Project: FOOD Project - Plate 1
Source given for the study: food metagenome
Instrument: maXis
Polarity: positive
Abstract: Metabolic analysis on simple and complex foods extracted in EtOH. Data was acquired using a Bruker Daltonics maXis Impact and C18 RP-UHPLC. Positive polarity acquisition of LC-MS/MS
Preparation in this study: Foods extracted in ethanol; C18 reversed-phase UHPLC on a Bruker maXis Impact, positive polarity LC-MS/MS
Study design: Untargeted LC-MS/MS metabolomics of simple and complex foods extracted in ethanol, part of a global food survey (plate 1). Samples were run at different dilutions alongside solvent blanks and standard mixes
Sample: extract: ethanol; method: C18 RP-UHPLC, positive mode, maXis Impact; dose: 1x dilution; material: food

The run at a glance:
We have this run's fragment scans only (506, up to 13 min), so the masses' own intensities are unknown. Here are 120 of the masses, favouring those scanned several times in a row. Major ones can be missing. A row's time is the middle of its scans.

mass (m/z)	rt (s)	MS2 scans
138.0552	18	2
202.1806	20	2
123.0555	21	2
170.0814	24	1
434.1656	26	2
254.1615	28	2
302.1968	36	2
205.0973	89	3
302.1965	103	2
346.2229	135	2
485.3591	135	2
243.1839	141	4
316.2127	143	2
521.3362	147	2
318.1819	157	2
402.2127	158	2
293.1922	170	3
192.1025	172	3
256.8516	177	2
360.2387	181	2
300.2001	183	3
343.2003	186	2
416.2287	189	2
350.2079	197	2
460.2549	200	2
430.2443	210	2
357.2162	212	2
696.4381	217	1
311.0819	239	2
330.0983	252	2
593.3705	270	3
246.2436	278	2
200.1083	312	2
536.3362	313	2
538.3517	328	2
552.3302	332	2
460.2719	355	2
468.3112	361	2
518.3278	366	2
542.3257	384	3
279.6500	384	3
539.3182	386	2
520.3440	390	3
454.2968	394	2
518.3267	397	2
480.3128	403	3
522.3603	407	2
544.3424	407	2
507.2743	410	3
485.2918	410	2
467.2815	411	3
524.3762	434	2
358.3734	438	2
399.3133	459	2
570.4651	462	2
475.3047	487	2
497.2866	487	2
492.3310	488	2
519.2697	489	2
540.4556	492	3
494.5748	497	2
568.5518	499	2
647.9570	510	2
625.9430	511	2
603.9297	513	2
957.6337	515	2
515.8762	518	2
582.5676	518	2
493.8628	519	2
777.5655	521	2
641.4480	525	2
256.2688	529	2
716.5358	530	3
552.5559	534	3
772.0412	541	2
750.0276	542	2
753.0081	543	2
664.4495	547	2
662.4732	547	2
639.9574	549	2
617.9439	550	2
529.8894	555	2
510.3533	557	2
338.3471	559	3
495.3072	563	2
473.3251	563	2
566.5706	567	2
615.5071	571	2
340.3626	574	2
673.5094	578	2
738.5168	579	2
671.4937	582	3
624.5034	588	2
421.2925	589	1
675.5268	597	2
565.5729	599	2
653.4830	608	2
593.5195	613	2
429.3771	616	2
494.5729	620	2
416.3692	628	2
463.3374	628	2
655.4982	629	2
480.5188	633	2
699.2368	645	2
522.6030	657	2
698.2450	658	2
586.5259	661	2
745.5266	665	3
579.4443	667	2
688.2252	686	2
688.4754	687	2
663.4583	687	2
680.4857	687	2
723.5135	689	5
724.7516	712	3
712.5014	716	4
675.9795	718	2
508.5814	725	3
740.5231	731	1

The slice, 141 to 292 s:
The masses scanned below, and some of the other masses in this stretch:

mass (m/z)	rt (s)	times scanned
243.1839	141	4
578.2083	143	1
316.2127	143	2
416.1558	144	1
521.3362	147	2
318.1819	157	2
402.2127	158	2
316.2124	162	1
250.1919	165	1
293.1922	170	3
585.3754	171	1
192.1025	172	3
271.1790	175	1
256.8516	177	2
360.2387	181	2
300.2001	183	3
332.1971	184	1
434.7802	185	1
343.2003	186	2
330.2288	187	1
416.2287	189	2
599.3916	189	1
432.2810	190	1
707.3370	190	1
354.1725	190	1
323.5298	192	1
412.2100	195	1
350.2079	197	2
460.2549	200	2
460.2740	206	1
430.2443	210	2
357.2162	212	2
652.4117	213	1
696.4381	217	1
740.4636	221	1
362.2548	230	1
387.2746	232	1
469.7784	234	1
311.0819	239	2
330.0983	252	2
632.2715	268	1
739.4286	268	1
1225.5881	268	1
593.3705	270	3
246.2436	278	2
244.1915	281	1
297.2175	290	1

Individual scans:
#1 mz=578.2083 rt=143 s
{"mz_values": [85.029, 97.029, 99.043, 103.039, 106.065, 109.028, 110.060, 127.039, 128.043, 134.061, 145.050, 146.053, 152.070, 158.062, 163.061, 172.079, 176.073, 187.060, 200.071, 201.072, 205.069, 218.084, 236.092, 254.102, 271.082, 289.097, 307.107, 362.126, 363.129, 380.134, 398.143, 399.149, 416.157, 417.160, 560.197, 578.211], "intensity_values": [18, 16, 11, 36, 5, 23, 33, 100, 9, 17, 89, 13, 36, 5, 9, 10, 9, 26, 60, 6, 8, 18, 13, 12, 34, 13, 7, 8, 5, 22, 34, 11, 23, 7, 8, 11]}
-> Likely formula C24H35NO15 ([M+H]+, ion C24H36NO15+). Estimated probability 0.89. Class: Saccharolipids.
Peaks:
  85.029 C4H5O2+
  97.029 C5H5O2+
  99.043 C5H7O2+
  103.039 C4H7O3+
  106.065 C7H8N+
  109.028 C6H5O2+
  110.060 C6H8NO+
  127.039 C6H7O3+
  134.061 C8H8NO+
  145.050 C6H9O4+
  152.070 C8H10NO2+
  158.062 C10H8NO+
  163.061 C6H11O5+
  176.073 C10H10NO2+
  187.060 C8H11O5+
  200.071 C12H10NO2+
  218.084 C12H12NO3+
  236.092 C12H14NO4+
  254.102 C12H16NO5+
  271.082 C12H15O7+
  363.129 C15H23O10+
  380.134 C18H22NO8+ (C6H14O7 lost)
  416.157 C18H26NO10+ (C6H10O5 lost)
  560.197 C24H34NO14+ (H2O lost)
  578.211 C24H36NO15+ (precursor)

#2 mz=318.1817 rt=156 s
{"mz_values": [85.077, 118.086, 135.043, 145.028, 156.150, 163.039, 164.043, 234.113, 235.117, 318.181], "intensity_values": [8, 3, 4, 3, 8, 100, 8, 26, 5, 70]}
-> Ranked ion formulas (unconfirmed): C17H24N3O3+, score 0.70. The first would be C17H23N3O3 as [M+H]+. Under C17H24N3O3+: fragments: 234.113 C13H16NO3+, 163.039 C9H7O3+, 156.150 C8H18N3+, 85.077 C4H9N2+.

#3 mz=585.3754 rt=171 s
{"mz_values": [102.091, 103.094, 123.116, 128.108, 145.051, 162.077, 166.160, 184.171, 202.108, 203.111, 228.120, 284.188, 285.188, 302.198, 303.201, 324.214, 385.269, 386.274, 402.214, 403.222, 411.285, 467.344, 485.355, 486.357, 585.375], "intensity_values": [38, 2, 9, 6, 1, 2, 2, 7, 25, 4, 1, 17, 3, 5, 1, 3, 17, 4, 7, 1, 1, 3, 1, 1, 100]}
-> Likely formula C30H52N2O9 ([M+H]+, ion C30H53N2O9+). Estimated probability 0.71.
Peaks:
  102.091 C5H12NO+
  123.116 C9H15+
  128.108 C7H14NO+
  162.077 C6H12NO4+
  166.160 C11H20N+
  184.171 C11H22NO+
  202.108 C9H16NO4+
  284.188 C15H26NO4+
  285.188 C19H25O2+
  302.198 C15H28NO5+
  385.269 C20H37N2O5+
  402.214 C19H32NO8+ (C11H21NO lost)
  585.375 C30H53N2O9+ (precursor)

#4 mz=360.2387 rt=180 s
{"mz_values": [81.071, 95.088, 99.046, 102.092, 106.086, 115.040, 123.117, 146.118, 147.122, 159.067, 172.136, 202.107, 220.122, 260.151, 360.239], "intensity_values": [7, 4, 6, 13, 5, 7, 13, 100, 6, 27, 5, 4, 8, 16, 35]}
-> Likely formula C18H33NO6 ([M+H]+, ion C18H34NO6+). Estimated probability 0.97.
Peaks:
  81.071 C6H9+
  95.088 C7H11+
  99.046 C5H7O2+
  102.092 C5H12NO+
  106.086 C4H12NO2+
  115.040 C5H7O3+
  123.117 C9H15+
  146.118 C7H16NO2+
  159.067 C7H11O4+
  202.107 C9H16NO4+ (C9H18O2 lost)
  260.151 C12H22NO5+ (C6H12O lost)
  360.239 C18H34NO6+ (precursor)
Candidates for C18H33NO6 [M+H]+, with the chance of each:
  COC(=O)CCC(=O)OC1CC(C)(C)N(OCC(C)(C)O)C(C)(C)C1 (0.04)
  CC(C)(O)CON1C(C)(C)CC(OC(=O)CCCC(=O)O)CC1(C)C (0.03)
  CC1(C)CC(O)CC(C)(C)N1CCOCCOC(=O)CCCC(=O)O (in silico) (0.03)
  other (0.90)

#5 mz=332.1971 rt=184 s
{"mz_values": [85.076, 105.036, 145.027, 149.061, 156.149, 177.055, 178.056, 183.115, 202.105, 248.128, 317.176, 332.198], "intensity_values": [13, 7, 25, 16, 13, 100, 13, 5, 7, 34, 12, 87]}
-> Small ions: 85.076 C4H9N2+. Ranked ion formulas (unconfirmed): C18H26N3O3+, score 0.50.

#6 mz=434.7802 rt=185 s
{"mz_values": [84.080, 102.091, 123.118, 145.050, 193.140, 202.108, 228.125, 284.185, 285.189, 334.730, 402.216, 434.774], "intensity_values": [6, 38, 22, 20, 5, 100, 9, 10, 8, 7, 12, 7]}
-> Small ions: 123.118 C9H15+, 84.080 C5H10N+.

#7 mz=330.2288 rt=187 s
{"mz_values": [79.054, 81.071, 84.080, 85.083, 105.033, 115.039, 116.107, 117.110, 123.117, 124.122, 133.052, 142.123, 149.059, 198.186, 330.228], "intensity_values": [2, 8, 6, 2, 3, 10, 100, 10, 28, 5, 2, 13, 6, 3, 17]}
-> Likely formula C17H31NO5 ([M+H]+, ion C17H32NO5+). Estimated probability 0.95.
Peaks:
  81.071 C6H9+
  84.080 C5H10N+
  115.039 C5H7O3+
  116.107 C6H14NO+
  123.117 C9H15+
  142.123 C8H16NO+ (C9H16O4 lost)
  149.059 C9H9O2+
  330.228 C17H32NO5+ (precursor)
Candidates for C17H31NO5 [M+H]+, with the chance of each:
  COCCN1C(C)(C)CC(OC(=O)CCCC(=O)O)CC1(C)C (in silico) (0.09)
  COCCN1C(C)(C)CC(OC(=O)CCC(=O)OC)CC1(C)C (in silico) (0.06)
  other (0.85)

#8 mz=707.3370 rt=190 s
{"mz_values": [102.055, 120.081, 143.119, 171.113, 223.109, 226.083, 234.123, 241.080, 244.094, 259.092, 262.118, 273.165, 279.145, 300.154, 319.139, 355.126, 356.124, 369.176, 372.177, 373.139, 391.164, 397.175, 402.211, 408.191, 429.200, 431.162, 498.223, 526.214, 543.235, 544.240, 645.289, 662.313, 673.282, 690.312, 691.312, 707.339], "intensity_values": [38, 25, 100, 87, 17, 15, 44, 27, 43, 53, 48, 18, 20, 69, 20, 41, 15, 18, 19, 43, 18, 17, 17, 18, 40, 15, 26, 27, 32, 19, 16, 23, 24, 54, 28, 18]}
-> Losses from the precursor: NH3 to 690.312, CH3NO to 662.313. Small ions: 102.055 C4H8NO2+. Ranked ion formulas (unconfirmed): C30H51N4O15+, score 0.41; C42H47N2O8+, score 0.14; C35H51N2O13+, score 0.10.

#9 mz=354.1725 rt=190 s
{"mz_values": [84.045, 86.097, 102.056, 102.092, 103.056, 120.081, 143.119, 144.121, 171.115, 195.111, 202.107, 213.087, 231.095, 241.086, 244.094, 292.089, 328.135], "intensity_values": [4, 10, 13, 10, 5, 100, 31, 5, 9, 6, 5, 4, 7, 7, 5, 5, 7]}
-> Small ions: 102.056 C4H8NO2+, 86.097 C5H12N+.

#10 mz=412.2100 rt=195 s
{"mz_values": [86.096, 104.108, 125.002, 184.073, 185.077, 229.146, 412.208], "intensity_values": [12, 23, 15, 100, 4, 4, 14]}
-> Likely formula C17H34NO8P ([M+H]+, ion C17H35NO8P+). Estimated probability 0.95. Class: Glycerophospholipids.
Peaks:
  86.096 C5H12N+
  104.108 C5H14NO+
  125.002 C2H6O4P+
  184.073 C5H15NO4P+
  412.208 C17H35NO8P+ (precursor)

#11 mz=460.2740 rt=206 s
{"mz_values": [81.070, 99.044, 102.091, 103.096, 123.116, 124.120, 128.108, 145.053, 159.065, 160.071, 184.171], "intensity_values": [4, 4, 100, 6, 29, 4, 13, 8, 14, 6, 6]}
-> Ranked ion formulas (unconfirmed): C26H38NO6+, score 0.15.

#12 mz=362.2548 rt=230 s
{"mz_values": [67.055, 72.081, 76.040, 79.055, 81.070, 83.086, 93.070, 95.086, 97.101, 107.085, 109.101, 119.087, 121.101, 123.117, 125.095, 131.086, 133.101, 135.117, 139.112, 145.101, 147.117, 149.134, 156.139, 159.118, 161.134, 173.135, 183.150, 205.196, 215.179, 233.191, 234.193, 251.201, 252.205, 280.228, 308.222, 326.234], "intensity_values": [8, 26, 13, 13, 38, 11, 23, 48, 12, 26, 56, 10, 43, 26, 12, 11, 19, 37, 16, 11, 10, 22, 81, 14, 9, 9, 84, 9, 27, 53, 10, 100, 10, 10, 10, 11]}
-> Losses from the precursor: 2 H2O to 326.234, 3 H2O to 308.222. Small ions: 149.134 C11H17+, 131.086 C10H11+, 97.101 C7H13+, 83.086 C6H11+, 79.055 C6H7+, 76.040 C2H6NO2+, 72.081 C4H10N+.

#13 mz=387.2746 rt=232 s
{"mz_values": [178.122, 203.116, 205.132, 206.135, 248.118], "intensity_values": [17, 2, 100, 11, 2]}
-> The ion is C20H36N4NaO2+. Estimated probability 0.98.

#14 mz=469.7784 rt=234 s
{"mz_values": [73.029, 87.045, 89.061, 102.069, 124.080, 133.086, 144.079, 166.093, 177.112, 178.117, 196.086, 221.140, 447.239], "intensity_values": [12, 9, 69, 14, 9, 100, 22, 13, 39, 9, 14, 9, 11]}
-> Small ions: 89.061 C4H9O2+, 87.045 C4H7O2+, 73.029 C3H5O2+. Often a marker: 89.061 (polyethylene glycol unit); isomers are possible.

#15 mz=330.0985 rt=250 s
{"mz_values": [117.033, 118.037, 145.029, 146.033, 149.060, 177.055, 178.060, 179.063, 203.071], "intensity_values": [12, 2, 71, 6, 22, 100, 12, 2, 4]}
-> The ion is C17H16NO6+. Estimated probability 1.00.
Peaks:
  117.033 C8H5O+
  145.029 C9H5O2+ (C8H11NO4 lost)
  149.060 C9H9O2+ (C8H7NO4 lost)
  177.055 C10H9O3+ (C7H7NO3 lost)

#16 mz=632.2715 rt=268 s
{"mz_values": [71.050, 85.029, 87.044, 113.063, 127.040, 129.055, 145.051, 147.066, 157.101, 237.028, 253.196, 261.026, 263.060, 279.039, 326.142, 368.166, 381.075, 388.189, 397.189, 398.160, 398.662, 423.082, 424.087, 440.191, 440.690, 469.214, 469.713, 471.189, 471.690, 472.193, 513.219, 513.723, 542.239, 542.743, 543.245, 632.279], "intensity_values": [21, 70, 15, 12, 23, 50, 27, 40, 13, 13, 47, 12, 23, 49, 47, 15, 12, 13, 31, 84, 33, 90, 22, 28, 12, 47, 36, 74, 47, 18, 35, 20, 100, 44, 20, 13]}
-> Small ions: 87.044 C4H7O2+, 85.029 C4H5O2+. Ranked ion formulas (unconfirmed): C32H42NO12+, score 0.11.

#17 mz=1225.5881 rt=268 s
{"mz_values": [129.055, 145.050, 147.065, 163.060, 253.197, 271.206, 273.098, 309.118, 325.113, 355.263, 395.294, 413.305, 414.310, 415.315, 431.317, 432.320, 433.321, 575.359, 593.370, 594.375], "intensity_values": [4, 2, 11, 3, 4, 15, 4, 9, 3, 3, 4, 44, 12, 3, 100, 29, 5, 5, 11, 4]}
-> [M+H]+ of C57H92O28; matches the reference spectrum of CC1OC(OC2C(CO)OC(OC3CCC4(C)C(=CCC5C4CCC4(C)C5CC5OC6(CCC(C)(COC7OC(CO)C(O)C(O)C7O)O6)C(C)C54)C3)C(OC3OC(CO)C(O)C(OC4OC(CO)C(O)C(O)C4O)C3O)C2O)C(O)C(O)C1O. Isomers are not excluded.
Peaks:
  129.055 C6H9O3+
  145.050 C6H9O4+
  147.065 C6H11O4+
  163.060 C6H11O5+
  253.197 C19H25+
  271.206 C19H27O+
  273.098 C12H17O7+
  309.118 C12H21O9+
  325.113 C12H21O10+
  355.263 C24H35O2+
  395.294 C27H39O2+
  413.305 C27H41O3+
  431.317 C27H43O4+

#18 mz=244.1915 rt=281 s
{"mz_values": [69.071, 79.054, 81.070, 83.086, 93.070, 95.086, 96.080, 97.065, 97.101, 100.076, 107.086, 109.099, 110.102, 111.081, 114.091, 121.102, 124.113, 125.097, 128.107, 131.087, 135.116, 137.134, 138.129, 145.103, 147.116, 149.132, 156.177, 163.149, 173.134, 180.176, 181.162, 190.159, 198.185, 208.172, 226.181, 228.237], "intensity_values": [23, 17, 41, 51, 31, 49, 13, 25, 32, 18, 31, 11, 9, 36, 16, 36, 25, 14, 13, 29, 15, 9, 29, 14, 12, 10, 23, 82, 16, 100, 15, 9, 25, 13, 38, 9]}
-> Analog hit: Brassylic acid | O=C(O)CCCCCCCCCCCC(=O)O | [M+H]+ | delta -0.9840 | +HN -O. Ion C13H26NO3+, neutral C13H25NO3. The formula is firmer than the structure.
Peaks:
  69.071 C5H9+ (C8H17NO3 lost)
  79.054 C6H7+
  81.070 C6H9+ (C7H17NO3 lost)
  83.086 C6H11+ (C7H15NO3 lost)
  93.070 C7H9+
  95.086 C7H11+ (C6H15NO3 lost)
  96.080 C6H10N+ (C7H16O3 lost)
  97.065 C6H9O+ (C7H17NO2 lost)
  97.101 C7H13+ (C6H13NO3 lost)
  100.076 C5H10NO+ (C8H16O2 lost)
  107.086 C8H11+
  111.081 C7H11O+ (C6H15NO2 lost)
  114.091 C6H12NO+ (C7H14O2 lost)
  121.102 C9H13+
  124.113 C8H14N+ (C5H12O3 lost)
  125.097 C8H13O+ (C5H13NO2 lost)
  128.107 C7H14NO+ (C6H12O2 lost)
  131.087 C10H11+
  135.116 C10H15+
  138.129 C9H16N+ (C4H10O3 lost)
  147.116 C11H15+
  149.132 C11H17+
  163.149 C12H19+
  173.134 C13H17+
  180.176 C12H22N+ (CH2O2 + H2O lost)
  190.159 C13H20N+ (3 H2O lost)
  198.185 C12H24NO+ (CH2O2 lost)
  208.172 C13H22NO+ (2 H2O lost)
  226.181 C13H24NO2+ (H2O lost)

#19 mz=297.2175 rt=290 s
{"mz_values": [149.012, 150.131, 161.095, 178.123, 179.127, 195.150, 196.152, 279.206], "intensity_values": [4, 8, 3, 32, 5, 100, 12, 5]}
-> Likely formula C16H28N2O3 ([M+H]+, ion C16H29N2O3+). Estimated probability 0.79.
Peaks:
  178.123 C11H16NO+ (C5H13NO2 lost)
  195.150 C11H19N2O+ (C5H10O2 lost)
  279.206 C16H27N2O2+ (H2O lost)

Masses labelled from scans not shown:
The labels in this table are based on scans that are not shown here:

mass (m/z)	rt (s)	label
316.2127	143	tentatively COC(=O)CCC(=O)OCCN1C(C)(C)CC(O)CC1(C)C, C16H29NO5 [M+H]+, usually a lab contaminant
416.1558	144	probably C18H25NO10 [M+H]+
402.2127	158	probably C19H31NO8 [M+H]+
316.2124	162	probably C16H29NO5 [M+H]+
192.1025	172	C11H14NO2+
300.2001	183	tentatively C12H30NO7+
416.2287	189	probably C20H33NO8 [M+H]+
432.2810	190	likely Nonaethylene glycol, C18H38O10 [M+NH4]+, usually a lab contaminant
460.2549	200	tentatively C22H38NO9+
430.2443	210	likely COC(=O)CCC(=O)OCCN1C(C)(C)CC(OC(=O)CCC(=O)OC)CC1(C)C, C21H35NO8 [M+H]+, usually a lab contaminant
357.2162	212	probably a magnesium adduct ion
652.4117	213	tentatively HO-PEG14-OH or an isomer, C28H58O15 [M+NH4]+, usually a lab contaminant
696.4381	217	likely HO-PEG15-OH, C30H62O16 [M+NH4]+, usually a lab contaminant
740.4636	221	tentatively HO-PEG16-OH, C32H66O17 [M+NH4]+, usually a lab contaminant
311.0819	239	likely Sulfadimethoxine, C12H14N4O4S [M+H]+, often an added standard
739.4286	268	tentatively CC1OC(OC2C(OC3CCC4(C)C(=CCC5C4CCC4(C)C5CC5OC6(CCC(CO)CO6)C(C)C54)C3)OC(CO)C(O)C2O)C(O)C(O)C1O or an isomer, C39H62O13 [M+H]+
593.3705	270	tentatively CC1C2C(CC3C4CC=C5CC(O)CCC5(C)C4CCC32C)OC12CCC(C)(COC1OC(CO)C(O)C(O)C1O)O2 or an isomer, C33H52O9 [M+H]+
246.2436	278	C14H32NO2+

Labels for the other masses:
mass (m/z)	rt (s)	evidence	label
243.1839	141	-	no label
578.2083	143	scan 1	probably C24H35NO15 [M+H]+
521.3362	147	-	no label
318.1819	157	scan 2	no label
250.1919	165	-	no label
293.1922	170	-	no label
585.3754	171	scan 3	probably C30H52N2O9 [M+H]+
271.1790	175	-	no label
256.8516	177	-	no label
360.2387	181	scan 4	probably C18H33NO6 [M+H]+
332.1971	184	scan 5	no label
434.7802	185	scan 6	no label
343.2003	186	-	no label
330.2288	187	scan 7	probably C17H31NO5 [M+H]+
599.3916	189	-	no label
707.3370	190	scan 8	no label
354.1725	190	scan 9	no label
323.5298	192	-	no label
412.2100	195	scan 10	probably C17H34NO8P [M+H]+
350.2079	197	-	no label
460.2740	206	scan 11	no label
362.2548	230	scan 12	no label
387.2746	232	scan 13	C20H36N4NaO2+
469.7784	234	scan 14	no label
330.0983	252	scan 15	C17H16NO6+
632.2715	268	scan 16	no label
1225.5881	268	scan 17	putatively CC1OC(OC2C(CO)OC(OC3CCC4(C)C(=CCC5C4CCC4(C)C5CC5OC6(CCC(C)(COC7OC(CO)C(O)C(O)C7O)O6)C(C)C54)C3)C(OC3OC(CO)C(O)C(OC4OC(CO)C(O)C(O)C4O)C3O)C2O)C(O)C(O)C1O or an isomer, C57H92O28 [M+H]+
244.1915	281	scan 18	probably C13H25NO3 [M+H]+
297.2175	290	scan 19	probably C16H28N2O3 [M+H]+